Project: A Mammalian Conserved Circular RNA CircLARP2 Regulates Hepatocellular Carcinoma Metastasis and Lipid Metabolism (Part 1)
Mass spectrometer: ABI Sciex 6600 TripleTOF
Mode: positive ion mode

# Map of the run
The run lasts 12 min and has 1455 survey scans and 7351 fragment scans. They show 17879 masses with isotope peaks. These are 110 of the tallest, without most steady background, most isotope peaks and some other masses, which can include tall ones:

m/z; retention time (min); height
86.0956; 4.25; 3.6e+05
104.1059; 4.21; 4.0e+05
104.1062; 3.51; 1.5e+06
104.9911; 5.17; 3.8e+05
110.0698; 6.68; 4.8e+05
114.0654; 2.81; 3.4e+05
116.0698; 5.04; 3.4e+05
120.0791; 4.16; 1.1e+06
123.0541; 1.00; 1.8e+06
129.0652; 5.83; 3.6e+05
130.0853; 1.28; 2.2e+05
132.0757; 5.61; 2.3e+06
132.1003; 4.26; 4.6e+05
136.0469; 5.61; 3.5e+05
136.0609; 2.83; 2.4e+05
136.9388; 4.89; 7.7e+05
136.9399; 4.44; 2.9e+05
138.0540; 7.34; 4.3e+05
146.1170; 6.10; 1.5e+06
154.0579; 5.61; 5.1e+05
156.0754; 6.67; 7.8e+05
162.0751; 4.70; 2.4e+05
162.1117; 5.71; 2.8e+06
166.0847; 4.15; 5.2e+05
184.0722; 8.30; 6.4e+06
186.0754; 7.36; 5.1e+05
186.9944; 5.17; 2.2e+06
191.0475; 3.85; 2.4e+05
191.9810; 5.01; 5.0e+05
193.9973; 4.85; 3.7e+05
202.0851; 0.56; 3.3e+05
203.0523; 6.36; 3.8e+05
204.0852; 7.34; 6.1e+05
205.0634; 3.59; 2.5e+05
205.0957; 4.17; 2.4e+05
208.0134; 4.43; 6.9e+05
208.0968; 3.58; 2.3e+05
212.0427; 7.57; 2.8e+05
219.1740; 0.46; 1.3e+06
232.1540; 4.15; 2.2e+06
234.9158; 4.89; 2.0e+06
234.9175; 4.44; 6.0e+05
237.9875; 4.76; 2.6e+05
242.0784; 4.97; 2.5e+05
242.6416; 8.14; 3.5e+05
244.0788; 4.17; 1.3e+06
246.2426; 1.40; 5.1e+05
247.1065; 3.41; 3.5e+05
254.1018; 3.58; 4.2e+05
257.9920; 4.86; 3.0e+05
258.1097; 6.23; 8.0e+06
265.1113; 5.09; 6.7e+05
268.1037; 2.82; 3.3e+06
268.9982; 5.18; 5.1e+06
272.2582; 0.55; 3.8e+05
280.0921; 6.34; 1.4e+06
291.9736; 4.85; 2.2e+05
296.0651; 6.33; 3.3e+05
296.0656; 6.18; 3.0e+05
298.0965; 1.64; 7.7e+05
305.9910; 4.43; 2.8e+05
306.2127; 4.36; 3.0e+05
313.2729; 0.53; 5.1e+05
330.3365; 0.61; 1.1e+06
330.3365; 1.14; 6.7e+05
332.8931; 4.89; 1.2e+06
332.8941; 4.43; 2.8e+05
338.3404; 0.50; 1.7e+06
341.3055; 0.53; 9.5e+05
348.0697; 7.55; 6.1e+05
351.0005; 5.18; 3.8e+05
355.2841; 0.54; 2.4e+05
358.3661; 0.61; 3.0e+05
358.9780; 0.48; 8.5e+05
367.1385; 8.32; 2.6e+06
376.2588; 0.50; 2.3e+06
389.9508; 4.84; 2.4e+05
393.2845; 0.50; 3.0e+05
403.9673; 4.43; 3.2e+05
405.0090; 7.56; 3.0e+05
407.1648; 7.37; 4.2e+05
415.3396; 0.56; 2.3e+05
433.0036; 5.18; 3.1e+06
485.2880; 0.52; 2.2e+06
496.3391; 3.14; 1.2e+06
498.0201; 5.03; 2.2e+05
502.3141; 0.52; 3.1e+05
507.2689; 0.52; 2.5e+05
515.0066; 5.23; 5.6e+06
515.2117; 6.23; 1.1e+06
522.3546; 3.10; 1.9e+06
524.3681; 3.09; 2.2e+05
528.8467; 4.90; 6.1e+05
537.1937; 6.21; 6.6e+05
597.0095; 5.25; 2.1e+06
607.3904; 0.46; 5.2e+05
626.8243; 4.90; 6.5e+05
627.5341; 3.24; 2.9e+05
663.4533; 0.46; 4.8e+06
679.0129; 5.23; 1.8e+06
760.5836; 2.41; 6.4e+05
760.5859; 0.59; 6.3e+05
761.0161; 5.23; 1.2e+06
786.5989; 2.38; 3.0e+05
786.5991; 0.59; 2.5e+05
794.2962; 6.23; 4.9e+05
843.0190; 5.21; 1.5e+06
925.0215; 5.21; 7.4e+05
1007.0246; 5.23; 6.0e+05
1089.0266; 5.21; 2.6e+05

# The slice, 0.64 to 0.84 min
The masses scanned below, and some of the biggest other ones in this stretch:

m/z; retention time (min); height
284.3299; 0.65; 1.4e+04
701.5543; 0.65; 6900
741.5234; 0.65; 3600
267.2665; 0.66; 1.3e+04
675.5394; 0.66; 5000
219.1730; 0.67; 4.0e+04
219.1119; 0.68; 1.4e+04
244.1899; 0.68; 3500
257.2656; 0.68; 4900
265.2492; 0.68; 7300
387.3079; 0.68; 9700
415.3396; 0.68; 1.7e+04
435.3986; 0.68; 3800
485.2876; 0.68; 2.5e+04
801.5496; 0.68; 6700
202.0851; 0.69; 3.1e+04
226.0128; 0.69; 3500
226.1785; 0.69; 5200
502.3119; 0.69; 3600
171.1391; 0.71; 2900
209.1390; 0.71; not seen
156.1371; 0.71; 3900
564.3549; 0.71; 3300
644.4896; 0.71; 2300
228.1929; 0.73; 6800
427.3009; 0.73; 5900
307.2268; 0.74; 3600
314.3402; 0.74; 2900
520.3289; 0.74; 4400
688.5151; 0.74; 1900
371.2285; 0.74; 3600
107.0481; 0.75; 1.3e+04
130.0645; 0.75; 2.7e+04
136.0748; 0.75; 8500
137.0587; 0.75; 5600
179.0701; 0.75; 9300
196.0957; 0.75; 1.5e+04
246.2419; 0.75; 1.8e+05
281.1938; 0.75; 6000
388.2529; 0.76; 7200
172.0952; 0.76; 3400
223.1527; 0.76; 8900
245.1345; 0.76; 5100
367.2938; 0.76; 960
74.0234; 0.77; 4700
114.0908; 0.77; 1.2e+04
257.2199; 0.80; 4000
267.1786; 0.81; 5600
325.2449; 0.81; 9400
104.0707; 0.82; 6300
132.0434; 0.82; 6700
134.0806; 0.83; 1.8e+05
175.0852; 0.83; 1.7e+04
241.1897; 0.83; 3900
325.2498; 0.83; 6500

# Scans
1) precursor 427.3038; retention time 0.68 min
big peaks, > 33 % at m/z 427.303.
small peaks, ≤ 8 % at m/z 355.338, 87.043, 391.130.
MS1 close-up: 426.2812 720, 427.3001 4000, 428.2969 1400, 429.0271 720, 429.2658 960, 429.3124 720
Ion formula probably C22H44NaO6+. This ion alone may not settle the call.

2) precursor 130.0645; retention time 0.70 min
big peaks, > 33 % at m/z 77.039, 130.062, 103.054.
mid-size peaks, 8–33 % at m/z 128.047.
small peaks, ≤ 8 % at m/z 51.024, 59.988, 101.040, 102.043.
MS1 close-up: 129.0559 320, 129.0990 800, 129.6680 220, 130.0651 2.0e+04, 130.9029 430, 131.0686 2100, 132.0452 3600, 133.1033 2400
Losses from the precursor: HCN to 103.054. Ranked ion formulas (unconfirmed): C9H8N+ 0.96. If C9H8N+: fragment formulas: 103.054 C8H7+, 77.039 C6H5+, 51.024 C4H3+.

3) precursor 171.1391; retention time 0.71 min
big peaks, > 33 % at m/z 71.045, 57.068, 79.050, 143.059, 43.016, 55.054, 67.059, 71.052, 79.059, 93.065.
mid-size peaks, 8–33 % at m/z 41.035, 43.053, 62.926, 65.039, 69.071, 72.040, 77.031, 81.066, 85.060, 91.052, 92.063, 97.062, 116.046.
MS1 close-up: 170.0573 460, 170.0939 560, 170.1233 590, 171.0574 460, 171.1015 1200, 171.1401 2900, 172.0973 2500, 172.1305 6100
Ion formula probably C10H19O2+. This scan alone may not settle the call. Much of the strong signal is not assigned to this ion.

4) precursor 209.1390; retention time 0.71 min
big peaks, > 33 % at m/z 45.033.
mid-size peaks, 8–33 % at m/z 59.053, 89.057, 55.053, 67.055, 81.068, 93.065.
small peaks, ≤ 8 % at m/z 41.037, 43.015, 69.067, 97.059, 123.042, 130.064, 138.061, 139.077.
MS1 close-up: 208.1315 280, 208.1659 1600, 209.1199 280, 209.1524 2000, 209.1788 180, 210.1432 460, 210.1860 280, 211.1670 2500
C9H21O5+; most likely C9H20O5 as [M+H]+. No structure assigned. This scan alone may not settle the call. Confidence 0.80.
Ranked candidates for C9H20O5 [M+H]+:
42% COCCOCCOCCOCCO
58% something else
Peaks:
41.037: C3H5+
45.033: C2H5O+
55.053: C4H7+
67.055: C5H7+

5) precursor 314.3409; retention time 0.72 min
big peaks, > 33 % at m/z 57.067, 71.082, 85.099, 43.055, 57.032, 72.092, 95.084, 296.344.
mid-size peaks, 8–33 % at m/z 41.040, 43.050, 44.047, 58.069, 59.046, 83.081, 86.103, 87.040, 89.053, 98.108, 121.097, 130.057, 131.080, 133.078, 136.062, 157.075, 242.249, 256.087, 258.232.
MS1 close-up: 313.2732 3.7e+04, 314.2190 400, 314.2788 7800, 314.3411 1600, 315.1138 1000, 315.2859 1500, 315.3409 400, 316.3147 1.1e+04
Small ions: 57.032 C3H5O+, 43.055 C3H7+, 41.040 C3H5+. The spectrum may be mixed.

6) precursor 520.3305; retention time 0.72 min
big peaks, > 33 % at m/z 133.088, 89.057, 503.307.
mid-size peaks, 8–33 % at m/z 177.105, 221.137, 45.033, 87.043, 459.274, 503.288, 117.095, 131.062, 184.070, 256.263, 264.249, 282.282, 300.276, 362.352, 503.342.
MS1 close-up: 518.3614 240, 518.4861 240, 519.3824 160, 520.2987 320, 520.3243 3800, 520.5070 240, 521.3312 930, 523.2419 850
Ion formula probably C22H50NO12+.

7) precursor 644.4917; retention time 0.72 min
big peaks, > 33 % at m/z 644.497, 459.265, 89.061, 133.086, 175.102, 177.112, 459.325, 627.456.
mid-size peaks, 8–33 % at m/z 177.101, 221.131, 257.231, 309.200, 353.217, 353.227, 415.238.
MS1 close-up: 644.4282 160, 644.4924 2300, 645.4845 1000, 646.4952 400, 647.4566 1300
Ion formula probably C32H70NO11+. This scan alone may not settle the call.

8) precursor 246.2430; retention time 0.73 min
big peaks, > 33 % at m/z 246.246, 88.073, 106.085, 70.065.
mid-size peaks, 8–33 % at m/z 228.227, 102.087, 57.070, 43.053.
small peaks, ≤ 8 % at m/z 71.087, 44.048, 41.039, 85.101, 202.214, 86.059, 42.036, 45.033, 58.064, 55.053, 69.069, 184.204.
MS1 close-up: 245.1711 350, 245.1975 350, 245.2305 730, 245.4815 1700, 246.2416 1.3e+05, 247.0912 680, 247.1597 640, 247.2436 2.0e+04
Small ions: 106.085 C4H12NO2+, 85.101 C6H13+, 71.087 C5H11+, 57.070 C4H9+, 43.053 C3H7+, 41.039 C3H5+.

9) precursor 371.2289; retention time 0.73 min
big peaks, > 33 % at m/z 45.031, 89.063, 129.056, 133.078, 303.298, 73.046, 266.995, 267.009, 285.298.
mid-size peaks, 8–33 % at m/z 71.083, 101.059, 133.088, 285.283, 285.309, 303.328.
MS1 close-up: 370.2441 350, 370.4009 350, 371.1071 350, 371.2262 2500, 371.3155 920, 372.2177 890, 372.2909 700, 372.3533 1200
Ion formula probably C17H31N4O5+. This spectrum alone may not be enough to confirm it. Much of the strong signal is not assigned to this ion. The spectrum may be mixed.

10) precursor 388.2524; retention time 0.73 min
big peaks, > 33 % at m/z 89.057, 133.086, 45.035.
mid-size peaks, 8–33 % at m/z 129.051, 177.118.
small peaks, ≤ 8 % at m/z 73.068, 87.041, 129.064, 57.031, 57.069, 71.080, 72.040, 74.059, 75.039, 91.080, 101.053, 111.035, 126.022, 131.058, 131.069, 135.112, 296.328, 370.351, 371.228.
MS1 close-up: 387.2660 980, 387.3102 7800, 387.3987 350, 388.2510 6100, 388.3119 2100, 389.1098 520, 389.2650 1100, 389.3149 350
Composition C16H38NO9+; not identified further. This scan alone may not settle the call. Much of the strong signal is not assigned to this ion.

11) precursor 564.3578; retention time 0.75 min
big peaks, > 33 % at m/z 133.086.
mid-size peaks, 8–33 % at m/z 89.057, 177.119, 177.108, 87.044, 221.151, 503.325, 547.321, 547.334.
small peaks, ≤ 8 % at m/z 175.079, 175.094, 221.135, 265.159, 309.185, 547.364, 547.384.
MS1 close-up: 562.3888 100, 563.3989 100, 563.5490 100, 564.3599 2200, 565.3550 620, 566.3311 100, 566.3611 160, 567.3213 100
[M+NH4]+ of C24H50O13; a weak lead is dodecaethylene glycol, OCCOCCOCCOCCOCCOCCOCCOCCOCCOCCOCCOCCO or something close to it. This scan alone may not settle the call. Confidence 0.63.
Ranked candidates for C24H50O13 [M+NH4]+:
32% dodecaethylene glycol, OCCOCCOCCOCCOCCOCCOCCOCCOCCOCCOCCOCCO
68% something else
Peaks:
87.044: C4H7O2+
133.086: C6H13O3+
221.151: C14H21O2+
265.159: C19H21O+
309.185: C21H25O2+
547.334: C24H51O13+ (loss of NH3)

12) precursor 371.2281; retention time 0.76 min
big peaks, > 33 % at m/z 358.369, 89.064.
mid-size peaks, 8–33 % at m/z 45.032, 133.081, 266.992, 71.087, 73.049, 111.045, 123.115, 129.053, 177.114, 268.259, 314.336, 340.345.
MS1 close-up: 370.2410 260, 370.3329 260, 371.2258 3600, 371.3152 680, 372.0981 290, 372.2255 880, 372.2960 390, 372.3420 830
Ion formula probably C16H35O9+. This ion alone may not settle the call. Much of the strong signal is not assigned to this ion.

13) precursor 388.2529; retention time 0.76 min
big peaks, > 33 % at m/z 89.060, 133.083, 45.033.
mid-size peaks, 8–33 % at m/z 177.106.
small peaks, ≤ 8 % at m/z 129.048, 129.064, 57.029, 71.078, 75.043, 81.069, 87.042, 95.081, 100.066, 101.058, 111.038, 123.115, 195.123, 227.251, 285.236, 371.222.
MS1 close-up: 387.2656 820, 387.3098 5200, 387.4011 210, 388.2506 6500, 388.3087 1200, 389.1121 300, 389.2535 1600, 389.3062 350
[M+NH4]+ of C16H34O9, probably Octaethylene glycol, OCCOCCOCCOCCOCCOCCOCCOCCO. This scan alone may not settle the call. Confidence 0.85.
Ranked candidates for C16H34O9 [M+NH4]+:
85% Octaethylene glycol, OCCOCCOCCOCCOCCOCCOCCOCCO
15% something else
Peaks:
45.033: C2H5O+
89.060: C4H9O2+ from *CCOCCO

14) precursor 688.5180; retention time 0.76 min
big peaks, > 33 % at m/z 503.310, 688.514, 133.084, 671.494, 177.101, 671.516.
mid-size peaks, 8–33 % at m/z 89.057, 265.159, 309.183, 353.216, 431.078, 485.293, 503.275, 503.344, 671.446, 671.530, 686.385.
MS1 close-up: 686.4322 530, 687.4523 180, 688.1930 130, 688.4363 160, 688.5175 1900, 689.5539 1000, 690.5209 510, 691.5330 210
Ion formula probably C34H74NO12+. This scan alone may not settle the call. Confidence 0.75.
Peaks:
133.084: C6H13O3+
265.159: C19H21O+
309.183: C21H25O2+
353.216: C16H33O8+
503.310: C22H47O12+
671.494: C34H71O12+ (loss of NH3)
688.514: C34H74NO12+ (precursor)

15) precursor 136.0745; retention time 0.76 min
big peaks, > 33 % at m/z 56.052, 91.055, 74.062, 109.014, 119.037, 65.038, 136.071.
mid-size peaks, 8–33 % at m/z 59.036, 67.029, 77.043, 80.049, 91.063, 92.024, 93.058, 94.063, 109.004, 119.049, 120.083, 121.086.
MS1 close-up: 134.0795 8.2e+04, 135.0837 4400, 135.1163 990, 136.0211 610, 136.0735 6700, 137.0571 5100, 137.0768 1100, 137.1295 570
Losses from the precursor: NH3 to 119.049, C2H2O to 94.063. Small ions: 91.055 C7H7+, 80.049 C5H6N+, 67.029 C3H3N2+.

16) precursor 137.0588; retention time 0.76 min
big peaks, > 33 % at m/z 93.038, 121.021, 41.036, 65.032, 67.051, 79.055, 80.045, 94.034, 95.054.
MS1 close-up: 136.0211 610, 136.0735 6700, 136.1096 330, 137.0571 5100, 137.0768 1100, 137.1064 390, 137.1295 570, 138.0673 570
Composition C8H9O2+; not identified further. This scan alone may not settle the call. Much of the strong signal is not assigned to this ion.

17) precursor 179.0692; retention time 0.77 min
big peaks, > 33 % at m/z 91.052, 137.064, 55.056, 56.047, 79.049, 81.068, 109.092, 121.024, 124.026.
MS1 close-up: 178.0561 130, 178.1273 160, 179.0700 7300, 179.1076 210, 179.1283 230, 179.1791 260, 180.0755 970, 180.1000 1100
Composition C10H11O3+; not identified further. This scan alone may not settle the call. Much of the strong signal is not assigned to this ion.

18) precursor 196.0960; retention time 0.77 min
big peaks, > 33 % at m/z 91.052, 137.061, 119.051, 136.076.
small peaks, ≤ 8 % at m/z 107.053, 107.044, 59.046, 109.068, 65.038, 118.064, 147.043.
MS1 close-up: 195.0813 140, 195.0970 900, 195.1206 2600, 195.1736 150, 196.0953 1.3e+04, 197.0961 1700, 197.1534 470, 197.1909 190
Composition C10H14NO3+; not identified further. This ion alone may not settle the call. Much of the strong signal is not assigned to this ion.

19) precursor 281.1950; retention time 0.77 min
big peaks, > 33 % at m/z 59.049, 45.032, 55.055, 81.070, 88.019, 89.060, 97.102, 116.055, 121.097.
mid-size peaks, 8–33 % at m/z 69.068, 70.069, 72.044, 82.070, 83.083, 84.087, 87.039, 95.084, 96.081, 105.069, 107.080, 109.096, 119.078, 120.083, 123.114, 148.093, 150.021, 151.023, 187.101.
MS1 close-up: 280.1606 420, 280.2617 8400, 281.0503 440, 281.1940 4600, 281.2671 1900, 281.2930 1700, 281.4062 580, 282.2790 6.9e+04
Small ions: 107.080 C3H11N2O2+, 97.102 C7H13+, 96.081 C6H10N+, 89.060 C4H9O2+, 72.044 C3H6NO+, 69.068 C5H9+, 59.049 C3H7O+, 55.055 C4H7+, 45.032 C2H5O+. The spectrum may be mixed.

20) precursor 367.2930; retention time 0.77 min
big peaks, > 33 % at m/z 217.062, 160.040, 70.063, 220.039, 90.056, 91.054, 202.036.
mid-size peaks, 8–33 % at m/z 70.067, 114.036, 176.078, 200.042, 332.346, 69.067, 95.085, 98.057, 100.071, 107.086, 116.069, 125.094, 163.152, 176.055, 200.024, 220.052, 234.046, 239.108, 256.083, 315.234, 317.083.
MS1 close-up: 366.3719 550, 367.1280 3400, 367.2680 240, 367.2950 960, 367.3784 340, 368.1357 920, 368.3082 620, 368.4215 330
Small ions: 116.069 C5H10NO2+, 107.086 C8H11+, 90.056 C3H8NO2+. The spectrum may be mixed.

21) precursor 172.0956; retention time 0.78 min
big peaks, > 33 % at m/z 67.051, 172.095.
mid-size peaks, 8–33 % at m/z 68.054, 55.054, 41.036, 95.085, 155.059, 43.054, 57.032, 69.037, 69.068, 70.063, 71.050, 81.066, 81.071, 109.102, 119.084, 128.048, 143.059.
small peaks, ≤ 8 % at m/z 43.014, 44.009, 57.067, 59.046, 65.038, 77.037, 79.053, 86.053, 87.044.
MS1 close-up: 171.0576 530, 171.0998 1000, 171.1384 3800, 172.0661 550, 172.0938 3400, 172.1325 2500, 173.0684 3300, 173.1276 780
Ion formula probably C8H14NO3+. This spectrum alone may not be enough to confirm it. Much of the strong signal is not assigned to this ion. The spectrum may be mixed.

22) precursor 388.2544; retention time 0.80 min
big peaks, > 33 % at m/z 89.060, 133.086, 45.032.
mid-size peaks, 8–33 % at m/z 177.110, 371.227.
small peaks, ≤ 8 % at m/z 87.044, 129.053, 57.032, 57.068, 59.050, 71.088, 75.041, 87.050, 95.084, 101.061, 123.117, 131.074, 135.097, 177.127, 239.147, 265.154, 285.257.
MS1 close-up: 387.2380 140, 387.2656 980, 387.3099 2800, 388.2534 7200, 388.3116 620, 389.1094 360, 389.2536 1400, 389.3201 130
[M+NH4]+ of C16H34O9, probably Octaethylene glycol, OCCOCCOCCOCCOCCOCCOCCOCCO. Confidence 0.85.
Ranked candidates for C16H34O9 [M+NH4]+:
85% Octaethylene glycol, OCCOCCOCCOCCOCCOCCOCCOCCO
15% something else
Peaks:
45.032: C2H5O+
87.044: C4H7O2+
89.060: C4H9O2+ from *CCOCCO
133.086: C6H13O3+ from *CCOCCOCCO
371.227: C16H35O9+ (loss of NH3)

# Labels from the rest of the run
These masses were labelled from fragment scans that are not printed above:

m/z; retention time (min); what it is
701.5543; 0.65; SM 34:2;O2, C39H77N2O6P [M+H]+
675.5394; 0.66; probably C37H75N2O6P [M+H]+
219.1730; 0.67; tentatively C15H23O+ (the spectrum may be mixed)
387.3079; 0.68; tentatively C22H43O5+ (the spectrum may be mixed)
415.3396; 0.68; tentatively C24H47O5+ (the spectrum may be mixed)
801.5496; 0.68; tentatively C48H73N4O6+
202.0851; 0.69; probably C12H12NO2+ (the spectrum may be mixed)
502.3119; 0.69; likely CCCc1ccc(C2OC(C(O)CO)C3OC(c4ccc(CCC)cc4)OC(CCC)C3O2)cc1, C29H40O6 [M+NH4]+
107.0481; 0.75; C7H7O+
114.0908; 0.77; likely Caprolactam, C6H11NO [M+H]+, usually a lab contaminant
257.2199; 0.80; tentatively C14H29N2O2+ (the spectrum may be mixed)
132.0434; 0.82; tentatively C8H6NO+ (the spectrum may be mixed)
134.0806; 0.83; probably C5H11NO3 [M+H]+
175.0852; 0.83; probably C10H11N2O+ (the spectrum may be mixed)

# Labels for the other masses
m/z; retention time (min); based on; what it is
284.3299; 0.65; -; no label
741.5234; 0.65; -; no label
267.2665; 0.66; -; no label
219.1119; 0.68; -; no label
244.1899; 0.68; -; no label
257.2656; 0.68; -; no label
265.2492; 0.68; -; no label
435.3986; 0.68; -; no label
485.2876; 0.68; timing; probably [M+H]+ of the molecule that gives 502.3119 (C29H40O6)
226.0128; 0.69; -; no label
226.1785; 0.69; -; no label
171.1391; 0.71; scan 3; tentatively C10H19O2+ (the spectrum may be mixed)
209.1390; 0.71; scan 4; probably C9H20O5 [M+H]+ (not in the survey scan, so doubtful)
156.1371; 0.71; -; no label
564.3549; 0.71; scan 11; tentatively dodecaethylene glycol or an isomer, C24H50O13 [M+NH4]+, usually a lab contaminant
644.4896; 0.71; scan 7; tentatively C32H70NO11+
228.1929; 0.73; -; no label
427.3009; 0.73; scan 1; tentatively C22H44NaO6+
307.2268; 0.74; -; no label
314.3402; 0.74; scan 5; no label
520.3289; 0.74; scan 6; tentatively C22H50NO12+
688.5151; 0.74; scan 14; tentatively C34H74NO12+
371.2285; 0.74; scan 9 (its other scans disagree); tentatively C17H31N4O5+ (the spectrum may be mixed)
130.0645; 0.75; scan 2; no label
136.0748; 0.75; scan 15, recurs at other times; no label (perhaps background, or a peak's tail)
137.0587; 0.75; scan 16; probably C8H9O2+ (the spectrum may be mixed)
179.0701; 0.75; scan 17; probably C10H11O3+ (the spectrum may be mixed)
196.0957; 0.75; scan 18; probably C10H14NO3+ (the spectrum may be mixed)
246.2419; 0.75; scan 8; no label
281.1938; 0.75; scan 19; no label
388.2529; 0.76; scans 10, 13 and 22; likely Octaethylene glycol, C16H34O9 [M+NH4]+, usually a lab contaminant
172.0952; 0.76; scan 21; tentatively C8H14NO3+ (the spectrum may be mixed)
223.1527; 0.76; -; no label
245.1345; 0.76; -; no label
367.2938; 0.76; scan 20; no label
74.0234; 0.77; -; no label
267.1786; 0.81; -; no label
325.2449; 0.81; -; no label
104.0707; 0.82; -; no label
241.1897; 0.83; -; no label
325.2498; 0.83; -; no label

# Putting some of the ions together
- At 0.69 min, 2 masses probably come from one molecule, likely CCCc1ccc(C2OC(C(O)CO)C3OC(c4ccc(CCC)cc4)OC(CCC)C3O2)cc1 (C29H40O6): 502.3119 [M+NH4]+ and 485.2876 [M+H]+.